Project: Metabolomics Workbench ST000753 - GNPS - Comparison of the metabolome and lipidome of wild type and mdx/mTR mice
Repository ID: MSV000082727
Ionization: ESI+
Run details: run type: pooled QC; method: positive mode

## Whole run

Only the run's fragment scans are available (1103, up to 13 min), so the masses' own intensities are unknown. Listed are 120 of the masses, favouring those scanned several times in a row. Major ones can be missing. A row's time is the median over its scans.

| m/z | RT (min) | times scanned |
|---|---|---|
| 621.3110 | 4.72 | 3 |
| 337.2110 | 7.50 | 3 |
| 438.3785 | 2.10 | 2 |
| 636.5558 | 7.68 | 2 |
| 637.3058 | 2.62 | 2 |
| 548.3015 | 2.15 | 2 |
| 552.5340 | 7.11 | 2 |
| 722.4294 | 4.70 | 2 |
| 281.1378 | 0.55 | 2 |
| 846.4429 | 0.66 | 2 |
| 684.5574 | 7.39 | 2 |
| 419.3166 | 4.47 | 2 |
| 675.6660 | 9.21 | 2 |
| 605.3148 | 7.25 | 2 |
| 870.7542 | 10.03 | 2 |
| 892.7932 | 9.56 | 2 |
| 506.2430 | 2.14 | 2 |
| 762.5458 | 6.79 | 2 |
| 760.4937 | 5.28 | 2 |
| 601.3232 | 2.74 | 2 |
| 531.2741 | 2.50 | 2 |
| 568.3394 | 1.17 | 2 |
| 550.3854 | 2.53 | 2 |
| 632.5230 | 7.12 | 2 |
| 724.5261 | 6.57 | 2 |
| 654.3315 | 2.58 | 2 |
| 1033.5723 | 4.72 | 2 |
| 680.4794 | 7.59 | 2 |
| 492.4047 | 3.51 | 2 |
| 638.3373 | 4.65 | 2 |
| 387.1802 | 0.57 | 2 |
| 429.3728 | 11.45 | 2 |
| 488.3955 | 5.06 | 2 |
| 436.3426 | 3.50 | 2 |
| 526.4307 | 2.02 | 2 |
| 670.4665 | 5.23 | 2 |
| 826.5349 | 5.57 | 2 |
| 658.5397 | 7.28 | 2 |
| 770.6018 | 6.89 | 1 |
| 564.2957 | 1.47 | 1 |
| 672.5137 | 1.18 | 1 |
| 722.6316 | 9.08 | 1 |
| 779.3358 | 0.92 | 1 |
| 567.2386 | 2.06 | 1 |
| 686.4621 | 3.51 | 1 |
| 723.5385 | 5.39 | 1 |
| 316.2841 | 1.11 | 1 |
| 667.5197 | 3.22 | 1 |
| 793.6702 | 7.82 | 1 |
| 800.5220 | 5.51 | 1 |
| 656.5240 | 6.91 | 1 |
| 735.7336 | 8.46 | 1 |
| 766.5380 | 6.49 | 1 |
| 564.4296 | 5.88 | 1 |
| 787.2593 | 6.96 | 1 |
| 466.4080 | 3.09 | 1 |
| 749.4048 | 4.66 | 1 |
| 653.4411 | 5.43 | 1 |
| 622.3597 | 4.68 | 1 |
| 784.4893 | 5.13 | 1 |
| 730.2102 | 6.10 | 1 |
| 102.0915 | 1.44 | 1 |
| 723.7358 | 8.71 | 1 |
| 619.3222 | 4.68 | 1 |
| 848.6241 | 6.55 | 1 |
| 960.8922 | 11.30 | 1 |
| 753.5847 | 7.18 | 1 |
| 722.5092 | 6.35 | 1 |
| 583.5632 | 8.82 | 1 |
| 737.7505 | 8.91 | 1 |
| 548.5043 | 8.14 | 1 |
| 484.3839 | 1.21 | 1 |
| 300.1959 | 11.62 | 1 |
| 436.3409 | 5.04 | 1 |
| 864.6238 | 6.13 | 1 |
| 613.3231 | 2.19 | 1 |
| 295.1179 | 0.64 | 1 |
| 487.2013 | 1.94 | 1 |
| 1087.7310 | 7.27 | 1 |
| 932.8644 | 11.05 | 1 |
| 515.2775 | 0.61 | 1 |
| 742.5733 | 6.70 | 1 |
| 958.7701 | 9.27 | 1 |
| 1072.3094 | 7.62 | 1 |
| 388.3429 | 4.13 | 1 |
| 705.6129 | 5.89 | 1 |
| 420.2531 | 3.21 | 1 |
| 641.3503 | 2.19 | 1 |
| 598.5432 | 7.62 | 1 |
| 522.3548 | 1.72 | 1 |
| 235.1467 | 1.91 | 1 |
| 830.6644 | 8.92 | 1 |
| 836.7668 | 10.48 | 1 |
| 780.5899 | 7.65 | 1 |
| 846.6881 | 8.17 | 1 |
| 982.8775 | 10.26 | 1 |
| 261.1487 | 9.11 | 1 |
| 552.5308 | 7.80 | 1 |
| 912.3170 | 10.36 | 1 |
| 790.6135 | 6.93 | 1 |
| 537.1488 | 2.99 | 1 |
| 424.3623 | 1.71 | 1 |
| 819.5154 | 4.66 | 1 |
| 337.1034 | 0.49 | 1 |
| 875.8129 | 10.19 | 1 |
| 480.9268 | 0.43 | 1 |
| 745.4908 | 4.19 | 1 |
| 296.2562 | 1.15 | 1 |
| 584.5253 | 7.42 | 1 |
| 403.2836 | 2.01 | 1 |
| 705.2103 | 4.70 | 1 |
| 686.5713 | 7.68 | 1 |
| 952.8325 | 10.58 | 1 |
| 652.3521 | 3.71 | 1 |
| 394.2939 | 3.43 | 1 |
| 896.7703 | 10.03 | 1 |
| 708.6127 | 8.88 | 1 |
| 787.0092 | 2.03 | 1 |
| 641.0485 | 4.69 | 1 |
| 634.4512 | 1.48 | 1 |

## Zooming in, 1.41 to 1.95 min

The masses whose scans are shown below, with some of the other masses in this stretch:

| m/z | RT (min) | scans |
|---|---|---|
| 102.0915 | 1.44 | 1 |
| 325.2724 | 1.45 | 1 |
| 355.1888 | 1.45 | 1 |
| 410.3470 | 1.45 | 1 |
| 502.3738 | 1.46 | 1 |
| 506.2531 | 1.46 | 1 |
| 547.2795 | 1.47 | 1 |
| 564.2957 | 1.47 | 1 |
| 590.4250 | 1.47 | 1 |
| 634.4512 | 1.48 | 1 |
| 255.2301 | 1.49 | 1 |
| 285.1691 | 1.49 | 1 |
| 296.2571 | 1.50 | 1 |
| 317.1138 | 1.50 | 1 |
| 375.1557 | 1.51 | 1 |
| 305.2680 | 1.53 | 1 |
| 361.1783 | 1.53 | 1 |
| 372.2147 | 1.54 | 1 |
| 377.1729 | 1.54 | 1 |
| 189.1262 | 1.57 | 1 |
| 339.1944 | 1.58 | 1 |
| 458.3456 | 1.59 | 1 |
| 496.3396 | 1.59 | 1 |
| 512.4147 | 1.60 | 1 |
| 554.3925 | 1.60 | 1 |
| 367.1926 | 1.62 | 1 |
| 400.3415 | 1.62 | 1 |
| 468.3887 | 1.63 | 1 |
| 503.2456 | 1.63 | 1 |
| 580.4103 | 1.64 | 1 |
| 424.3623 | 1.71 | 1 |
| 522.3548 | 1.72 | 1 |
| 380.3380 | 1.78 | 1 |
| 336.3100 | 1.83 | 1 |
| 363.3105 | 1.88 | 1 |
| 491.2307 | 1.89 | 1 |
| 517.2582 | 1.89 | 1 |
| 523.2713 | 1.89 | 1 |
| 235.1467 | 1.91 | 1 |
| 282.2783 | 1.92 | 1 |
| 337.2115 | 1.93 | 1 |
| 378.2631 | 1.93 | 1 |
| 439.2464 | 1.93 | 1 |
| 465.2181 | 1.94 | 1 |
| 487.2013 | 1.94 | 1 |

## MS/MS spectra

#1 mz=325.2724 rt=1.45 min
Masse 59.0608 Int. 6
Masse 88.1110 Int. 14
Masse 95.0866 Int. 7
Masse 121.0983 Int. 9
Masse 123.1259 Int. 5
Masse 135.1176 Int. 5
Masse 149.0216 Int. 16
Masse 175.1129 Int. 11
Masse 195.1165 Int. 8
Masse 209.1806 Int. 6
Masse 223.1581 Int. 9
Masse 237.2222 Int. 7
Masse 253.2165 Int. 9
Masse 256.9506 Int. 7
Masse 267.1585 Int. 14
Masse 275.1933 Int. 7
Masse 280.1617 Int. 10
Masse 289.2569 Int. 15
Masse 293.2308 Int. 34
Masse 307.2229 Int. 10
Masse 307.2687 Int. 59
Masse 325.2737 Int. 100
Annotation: Low-mass fragments fit 88.1110 C5H14N+, 59.0608 C2H7N2+. No confident formula. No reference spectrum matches.

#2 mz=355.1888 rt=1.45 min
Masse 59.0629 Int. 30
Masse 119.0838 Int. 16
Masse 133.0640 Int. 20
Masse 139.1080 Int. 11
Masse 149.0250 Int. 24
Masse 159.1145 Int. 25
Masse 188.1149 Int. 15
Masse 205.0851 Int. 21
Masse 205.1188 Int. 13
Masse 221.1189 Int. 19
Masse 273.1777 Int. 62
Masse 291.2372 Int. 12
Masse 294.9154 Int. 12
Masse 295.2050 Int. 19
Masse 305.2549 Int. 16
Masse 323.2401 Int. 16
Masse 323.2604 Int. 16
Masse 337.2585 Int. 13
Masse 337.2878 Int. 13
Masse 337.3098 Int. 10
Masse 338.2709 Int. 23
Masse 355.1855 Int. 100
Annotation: Ion formula probably C20H28NaO4+. A better scan would help confirm this.

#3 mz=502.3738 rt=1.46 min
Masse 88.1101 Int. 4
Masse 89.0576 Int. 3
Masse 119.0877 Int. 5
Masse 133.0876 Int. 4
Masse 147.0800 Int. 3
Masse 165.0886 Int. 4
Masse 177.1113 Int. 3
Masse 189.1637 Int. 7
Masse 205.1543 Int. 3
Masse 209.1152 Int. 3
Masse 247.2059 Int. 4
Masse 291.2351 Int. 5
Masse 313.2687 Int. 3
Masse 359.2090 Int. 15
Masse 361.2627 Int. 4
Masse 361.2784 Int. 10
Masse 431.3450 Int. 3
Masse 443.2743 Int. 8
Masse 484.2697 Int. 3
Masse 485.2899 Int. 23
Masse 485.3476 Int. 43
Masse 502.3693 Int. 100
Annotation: Ion formula probably C27H52NO7+. A better scan would help confirm this.

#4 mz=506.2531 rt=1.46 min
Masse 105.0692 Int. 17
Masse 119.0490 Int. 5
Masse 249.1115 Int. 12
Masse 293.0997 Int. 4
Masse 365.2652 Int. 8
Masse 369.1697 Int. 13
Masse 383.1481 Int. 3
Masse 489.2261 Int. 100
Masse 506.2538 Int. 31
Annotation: Ion formula probably C30H36NO6+.
Peaks:
m/z 506.2538 C30H36NO6+ precursor
m/z 489.2261 C30H33O6+ loss of NH3
m/z 369.1697 C22H25O5+ loss of C8H11NO
m/z 249.1115 C14H17O4+
m/z 119.0490 C8H7O+
m/z 105.0692 C8H9+

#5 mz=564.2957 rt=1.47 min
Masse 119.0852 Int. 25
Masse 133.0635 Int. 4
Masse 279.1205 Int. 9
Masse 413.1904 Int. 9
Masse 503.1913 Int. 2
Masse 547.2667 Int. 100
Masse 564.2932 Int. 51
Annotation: Ion formula probably C33H42NO7+.
Peaks:
m/z 564.2932 C33H42NO7+ precursor
m/z 547.2667 C33H39O7+ loss of NH3
m/z 279.1205 C15H19O5+
m/z 119.0852 C9H11+

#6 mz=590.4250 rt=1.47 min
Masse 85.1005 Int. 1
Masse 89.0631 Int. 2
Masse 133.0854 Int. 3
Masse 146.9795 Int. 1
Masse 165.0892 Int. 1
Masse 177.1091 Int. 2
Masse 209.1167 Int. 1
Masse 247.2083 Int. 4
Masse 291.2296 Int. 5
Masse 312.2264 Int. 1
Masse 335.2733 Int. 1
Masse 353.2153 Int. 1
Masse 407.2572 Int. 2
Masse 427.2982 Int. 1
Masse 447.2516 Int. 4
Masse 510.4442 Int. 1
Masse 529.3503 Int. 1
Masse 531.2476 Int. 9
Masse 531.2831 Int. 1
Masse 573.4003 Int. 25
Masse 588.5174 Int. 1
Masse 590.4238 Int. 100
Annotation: [M+NH4]+ of C31H56O9; best candidate, uncertain: CCCCCCCCCc1ccc(OCCOCCOCCOCCOCCOCCOCCOCCO)cc1. A better scan would help confirm this.
Peaks:
m/z 590.4238 C31H60NO9+ precursor
m/z 573.4003 C31H57O9+ loss of NH3
m/z 353.2153 C16H33O8+
m/z 291.2296 C19H31O2+
m/z 85.1005 C6H13+
Chance of each structure for C31H56O9 [M+NH4]+:
CCCCCCCCCc1ccc(OCCOCCOCCOCCOCCOCCOCCOCCO)cc1, p=0.56
CCCCC(CCCC)c1ccc(OCCOCCOCCOCCOCCOCCOCCOCCO)cc1, p=0.03
not listed, p=0.41

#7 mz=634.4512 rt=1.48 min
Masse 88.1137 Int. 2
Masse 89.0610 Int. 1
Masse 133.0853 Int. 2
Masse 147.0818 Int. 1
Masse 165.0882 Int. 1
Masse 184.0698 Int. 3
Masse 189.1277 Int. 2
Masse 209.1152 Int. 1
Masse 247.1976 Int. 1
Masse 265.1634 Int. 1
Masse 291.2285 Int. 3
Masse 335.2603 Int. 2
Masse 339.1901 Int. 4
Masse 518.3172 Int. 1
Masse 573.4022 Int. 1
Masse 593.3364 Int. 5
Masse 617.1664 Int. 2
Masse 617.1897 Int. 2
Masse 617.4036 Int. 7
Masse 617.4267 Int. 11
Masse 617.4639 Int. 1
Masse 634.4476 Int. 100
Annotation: Ion formula probably C33H64NO10+. A better scan would help confirm this.

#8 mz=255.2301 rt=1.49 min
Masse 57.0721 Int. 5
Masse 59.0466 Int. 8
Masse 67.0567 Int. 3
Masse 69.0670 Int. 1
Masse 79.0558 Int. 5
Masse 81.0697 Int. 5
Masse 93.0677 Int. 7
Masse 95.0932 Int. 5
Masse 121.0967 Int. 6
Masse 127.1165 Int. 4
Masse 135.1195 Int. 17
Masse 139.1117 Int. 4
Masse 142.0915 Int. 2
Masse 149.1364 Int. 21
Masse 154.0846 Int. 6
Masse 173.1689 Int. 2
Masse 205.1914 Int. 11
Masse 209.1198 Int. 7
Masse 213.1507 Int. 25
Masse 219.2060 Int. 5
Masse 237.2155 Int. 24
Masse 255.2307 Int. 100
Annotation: Ion formula probably C16H31O2+. A better scan would help confirm this.

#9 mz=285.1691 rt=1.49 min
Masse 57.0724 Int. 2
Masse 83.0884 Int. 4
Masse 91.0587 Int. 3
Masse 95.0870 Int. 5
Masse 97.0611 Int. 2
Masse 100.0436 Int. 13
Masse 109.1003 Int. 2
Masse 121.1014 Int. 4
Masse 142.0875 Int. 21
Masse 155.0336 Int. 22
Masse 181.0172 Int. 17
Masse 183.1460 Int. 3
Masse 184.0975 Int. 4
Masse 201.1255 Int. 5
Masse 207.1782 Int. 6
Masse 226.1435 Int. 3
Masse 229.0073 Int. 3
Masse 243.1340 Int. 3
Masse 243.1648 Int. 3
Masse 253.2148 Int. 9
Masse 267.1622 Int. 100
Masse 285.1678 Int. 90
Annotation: Ion formula probably C15H25O5+. The call may need more than this one scan.

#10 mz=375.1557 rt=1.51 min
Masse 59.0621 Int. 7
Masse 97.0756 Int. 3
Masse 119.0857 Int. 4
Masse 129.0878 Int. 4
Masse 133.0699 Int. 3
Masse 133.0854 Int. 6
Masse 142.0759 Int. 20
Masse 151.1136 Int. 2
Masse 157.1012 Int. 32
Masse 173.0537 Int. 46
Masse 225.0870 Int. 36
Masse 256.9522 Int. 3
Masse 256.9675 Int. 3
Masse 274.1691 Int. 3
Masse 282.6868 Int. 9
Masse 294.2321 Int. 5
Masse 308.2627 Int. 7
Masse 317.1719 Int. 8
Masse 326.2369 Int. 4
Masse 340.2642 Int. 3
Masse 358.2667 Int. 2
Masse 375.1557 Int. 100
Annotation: Low-mass fragments fit 157.1012 C12H13+, 119.0857 C9H11+, 97.0756 C5H9N2+. No confident formula. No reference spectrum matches.

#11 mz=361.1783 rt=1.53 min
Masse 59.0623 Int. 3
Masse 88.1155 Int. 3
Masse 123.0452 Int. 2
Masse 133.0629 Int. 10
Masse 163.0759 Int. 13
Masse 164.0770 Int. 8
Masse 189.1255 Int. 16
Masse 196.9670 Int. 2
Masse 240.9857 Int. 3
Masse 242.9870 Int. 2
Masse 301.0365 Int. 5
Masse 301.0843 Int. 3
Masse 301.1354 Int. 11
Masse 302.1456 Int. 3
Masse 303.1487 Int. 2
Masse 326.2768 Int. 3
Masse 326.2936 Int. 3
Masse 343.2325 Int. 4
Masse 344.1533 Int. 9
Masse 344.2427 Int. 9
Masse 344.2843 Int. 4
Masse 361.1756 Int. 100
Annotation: The ion is C22H26NaO3+. This ion alone may not settle the call.

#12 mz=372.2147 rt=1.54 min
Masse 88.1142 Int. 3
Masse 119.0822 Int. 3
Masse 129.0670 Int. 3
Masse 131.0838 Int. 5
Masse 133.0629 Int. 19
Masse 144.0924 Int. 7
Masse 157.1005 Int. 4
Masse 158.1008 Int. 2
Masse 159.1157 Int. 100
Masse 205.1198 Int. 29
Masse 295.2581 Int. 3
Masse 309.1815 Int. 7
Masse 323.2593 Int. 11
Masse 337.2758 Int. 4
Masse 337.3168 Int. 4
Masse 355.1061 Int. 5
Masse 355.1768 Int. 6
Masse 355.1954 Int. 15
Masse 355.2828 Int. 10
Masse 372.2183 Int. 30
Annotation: Ion formula probably C22H30NO4+. A better scan would help confirm this.
Peaks:
m/z 372.2183 C22H30NO4+ precursor
m/z 159.1157 C12H15+
m/z 157.1005 C12H13+

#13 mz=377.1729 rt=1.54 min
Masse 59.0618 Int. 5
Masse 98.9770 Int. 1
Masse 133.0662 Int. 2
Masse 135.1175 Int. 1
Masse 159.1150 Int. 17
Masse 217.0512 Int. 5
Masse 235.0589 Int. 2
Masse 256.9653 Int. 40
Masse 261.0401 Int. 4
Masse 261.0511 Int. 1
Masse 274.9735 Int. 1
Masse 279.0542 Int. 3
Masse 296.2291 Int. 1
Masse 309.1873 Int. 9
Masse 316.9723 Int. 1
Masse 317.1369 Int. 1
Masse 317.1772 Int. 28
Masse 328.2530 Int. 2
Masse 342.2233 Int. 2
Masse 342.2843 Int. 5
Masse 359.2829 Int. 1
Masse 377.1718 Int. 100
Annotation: Ion formula probably C22H26NaO4+. This ion alone may not settle the call.

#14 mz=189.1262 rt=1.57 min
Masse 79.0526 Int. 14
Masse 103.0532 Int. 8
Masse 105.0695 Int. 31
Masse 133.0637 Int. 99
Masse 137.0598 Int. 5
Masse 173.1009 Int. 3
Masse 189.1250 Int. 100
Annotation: Neutral losses: C4H8 to 133.0637. Low-mass fragments fit 105.0695 C8H9+, 103.0532 C8H7+. Candidate ion formulas, none certain: C13H17O+, score 0.47. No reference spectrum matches.

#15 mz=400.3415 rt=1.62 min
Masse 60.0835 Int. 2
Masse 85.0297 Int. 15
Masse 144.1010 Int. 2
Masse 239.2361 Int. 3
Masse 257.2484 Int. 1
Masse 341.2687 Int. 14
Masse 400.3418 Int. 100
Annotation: The ion is C23H46NO4+.
Peaks:
m/z 400.3418 C23H46NO4+ precursor
m/z 341.2687 C20H37O4+ loss of C3H9N
m/z 257.2484 C16H33O2+ loss of C7H13NO2
m/z 239.2361 C16H31O+ loss of C7H15NO3
m/z 144.1010 C7H14NO2+

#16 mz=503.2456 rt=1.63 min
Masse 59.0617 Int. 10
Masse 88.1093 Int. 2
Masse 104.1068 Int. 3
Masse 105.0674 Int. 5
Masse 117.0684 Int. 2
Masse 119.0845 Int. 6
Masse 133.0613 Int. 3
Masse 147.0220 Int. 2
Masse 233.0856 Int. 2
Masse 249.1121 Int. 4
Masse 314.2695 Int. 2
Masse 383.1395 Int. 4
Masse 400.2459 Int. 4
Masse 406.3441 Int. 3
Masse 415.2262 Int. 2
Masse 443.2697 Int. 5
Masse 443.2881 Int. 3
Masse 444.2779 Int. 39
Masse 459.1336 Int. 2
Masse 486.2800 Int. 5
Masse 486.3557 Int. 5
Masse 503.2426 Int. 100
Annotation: Low-mass fragments fit 119.0845 C9H11+, 104.1068 C5H14NO+. No confident formula. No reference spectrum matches.

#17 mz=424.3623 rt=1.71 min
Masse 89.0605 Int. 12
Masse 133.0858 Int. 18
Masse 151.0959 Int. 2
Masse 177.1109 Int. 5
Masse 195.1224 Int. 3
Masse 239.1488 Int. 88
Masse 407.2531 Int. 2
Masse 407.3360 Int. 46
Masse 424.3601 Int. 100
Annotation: Likely Laureth-5, CCCCCCCCCCCCOCCOCCOCCOCCOCCO or a close isomer (C22H46O6, [M+NH4]+).
Peaks:
m/z 424.3601 C22H50NO6+ precursor
m/z 407.3360 C22H47O6+ loss of NH3
m/z 239.1488 C10H23O6+ loss of C12H27N

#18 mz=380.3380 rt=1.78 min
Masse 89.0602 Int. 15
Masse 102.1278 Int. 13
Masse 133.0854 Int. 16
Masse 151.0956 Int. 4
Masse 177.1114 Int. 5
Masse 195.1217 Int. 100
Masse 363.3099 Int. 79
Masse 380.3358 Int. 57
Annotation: Likely 3,6,9,12-Tetraoxatetracosan-1-ol, CCCCCCCCCCCCOCCOCCOCCOCCO or a close isomer (C20H42O5, [M+NH4]+). Class: Organooxygen compounds.
Peaks:
m/z 380.3358 C20H46NO5+ precursor
m/z 363.3099 C20H43O5+ loss of NH3
m/z 195.1217 C8H19O5+ loss of C12H27N

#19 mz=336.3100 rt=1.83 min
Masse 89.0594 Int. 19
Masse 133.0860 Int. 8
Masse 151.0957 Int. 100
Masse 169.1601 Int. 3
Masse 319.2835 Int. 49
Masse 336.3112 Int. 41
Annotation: Likely Triethylene Glycol Monododecyl Ether, CCCCCCCCCCCCOCCOCCOCCO or a close isomer (C18H38O4, [M+NH4]+). Class: Organooxygen compounds.
Peaks:
m/z 336.3112 C18H42NO4+ precursor
m/z 319.2835 C18H39O4+ loss of NH3
m/z 151.0957 C6H15O4+ loss of C12H27N

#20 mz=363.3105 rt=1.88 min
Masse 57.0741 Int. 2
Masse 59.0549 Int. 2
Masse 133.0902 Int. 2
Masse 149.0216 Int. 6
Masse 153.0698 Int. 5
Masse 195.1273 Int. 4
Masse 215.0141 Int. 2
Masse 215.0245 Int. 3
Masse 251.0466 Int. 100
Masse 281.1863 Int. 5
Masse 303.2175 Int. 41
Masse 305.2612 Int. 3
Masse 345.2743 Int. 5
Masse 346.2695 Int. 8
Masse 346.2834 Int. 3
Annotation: Ion formula probably C20H43O5+. Some main peaks are unassigned, so the spectrum may be mixed.

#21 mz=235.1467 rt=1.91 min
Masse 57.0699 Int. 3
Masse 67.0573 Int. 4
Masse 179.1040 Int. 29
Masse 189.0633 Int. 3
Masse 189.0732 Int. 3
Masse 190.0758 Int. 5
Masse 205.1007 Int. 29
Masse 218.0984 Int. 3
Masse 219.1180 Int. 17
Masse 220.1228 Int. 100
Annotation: Candidate ion formulas, none certain: C18H19+, score 0.59. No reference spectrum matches.

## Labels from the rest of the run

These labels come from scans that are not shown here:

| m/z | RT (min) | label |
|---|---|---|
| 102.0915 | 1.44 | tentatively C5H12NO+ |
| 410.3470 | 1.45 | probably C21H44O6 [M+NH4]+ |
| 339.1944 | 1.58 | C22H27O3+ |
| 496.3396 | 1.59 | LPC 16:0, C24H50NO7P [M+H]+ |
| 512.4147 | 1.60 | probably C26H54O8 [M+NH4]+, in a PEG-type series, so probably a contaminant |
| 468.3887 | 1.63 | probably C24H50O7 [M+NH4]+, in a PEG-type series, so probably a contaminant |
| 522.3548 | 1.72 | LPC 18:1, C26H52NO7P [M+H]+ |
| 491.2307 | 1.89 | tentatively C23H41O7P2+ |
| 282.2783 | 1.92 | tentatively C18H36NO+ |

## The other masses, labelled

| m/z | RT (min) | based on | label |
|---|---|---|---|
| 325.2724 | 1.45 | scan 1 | no label |
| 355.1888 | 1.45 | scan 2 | tentatively C20H28NaO4+ |
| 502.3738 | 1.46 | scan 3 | tentatively C27H52NO7+ |
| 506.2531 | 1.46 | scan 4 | tentatively C30H36NO6+ |
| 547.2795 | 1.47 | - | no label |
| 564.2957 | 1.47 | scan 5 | tentatively C33H42NO7+ |
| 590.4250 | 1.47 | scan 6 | tentatively CCCCCCCCCc1ccc(OCCOCCOCCOCCOCCOCCOCCOCCO)cc1, C31H56O9 [M+NH4]+, usually a lab contaminant |
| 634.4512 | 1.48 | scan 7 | tentatively C33H64NO10+ |
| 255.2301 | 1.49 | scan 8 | tentatively C16H31O2+ |
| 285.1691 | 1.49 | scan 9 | tentatively C15H25O5+ |
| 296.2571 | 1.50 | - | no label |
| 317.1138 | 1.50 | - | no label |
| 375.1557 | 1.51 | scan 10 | no label |
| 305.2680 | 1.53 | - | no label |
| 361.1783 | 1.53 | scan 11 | probably C22H26NaO3+ |
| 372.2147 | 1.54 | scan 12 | tentatively C22H30NO4+ |
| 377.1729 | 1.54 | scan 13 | tentatively C22H26NaO4+ |
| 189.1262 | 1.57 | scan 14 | no label |
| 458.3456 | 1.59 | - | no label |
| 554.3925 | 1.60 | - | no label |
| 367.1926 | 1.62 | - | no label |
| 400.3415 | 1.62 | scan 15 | C23H46NO4+ |
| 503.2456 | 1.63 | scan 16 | no label |
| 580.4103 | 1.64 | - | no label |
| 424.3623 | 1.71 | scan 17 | likely Laureth-5 or an isomer, C22H46O6 [M+NH4]+, usually a lab contaminant |
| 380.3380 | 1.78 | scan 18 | likely 3,6,9,12-Tetraoxatetracosan-1-ol or an isomer, C20H42O5 [M+NH4]+, usually a lab contaminant |
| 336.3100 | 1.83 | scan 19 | likely Triethylene Glycol Monododecyl Ether or an isomer, C18H38O4 [M+NH4]+, usually a lab contaminant |
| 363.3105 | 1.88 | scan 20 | tentatively C20H43O5+ (the spectrum may be mixed) |
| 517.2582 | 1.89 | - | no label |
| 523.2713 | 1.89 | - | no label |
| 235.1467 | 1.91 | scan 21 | no label |
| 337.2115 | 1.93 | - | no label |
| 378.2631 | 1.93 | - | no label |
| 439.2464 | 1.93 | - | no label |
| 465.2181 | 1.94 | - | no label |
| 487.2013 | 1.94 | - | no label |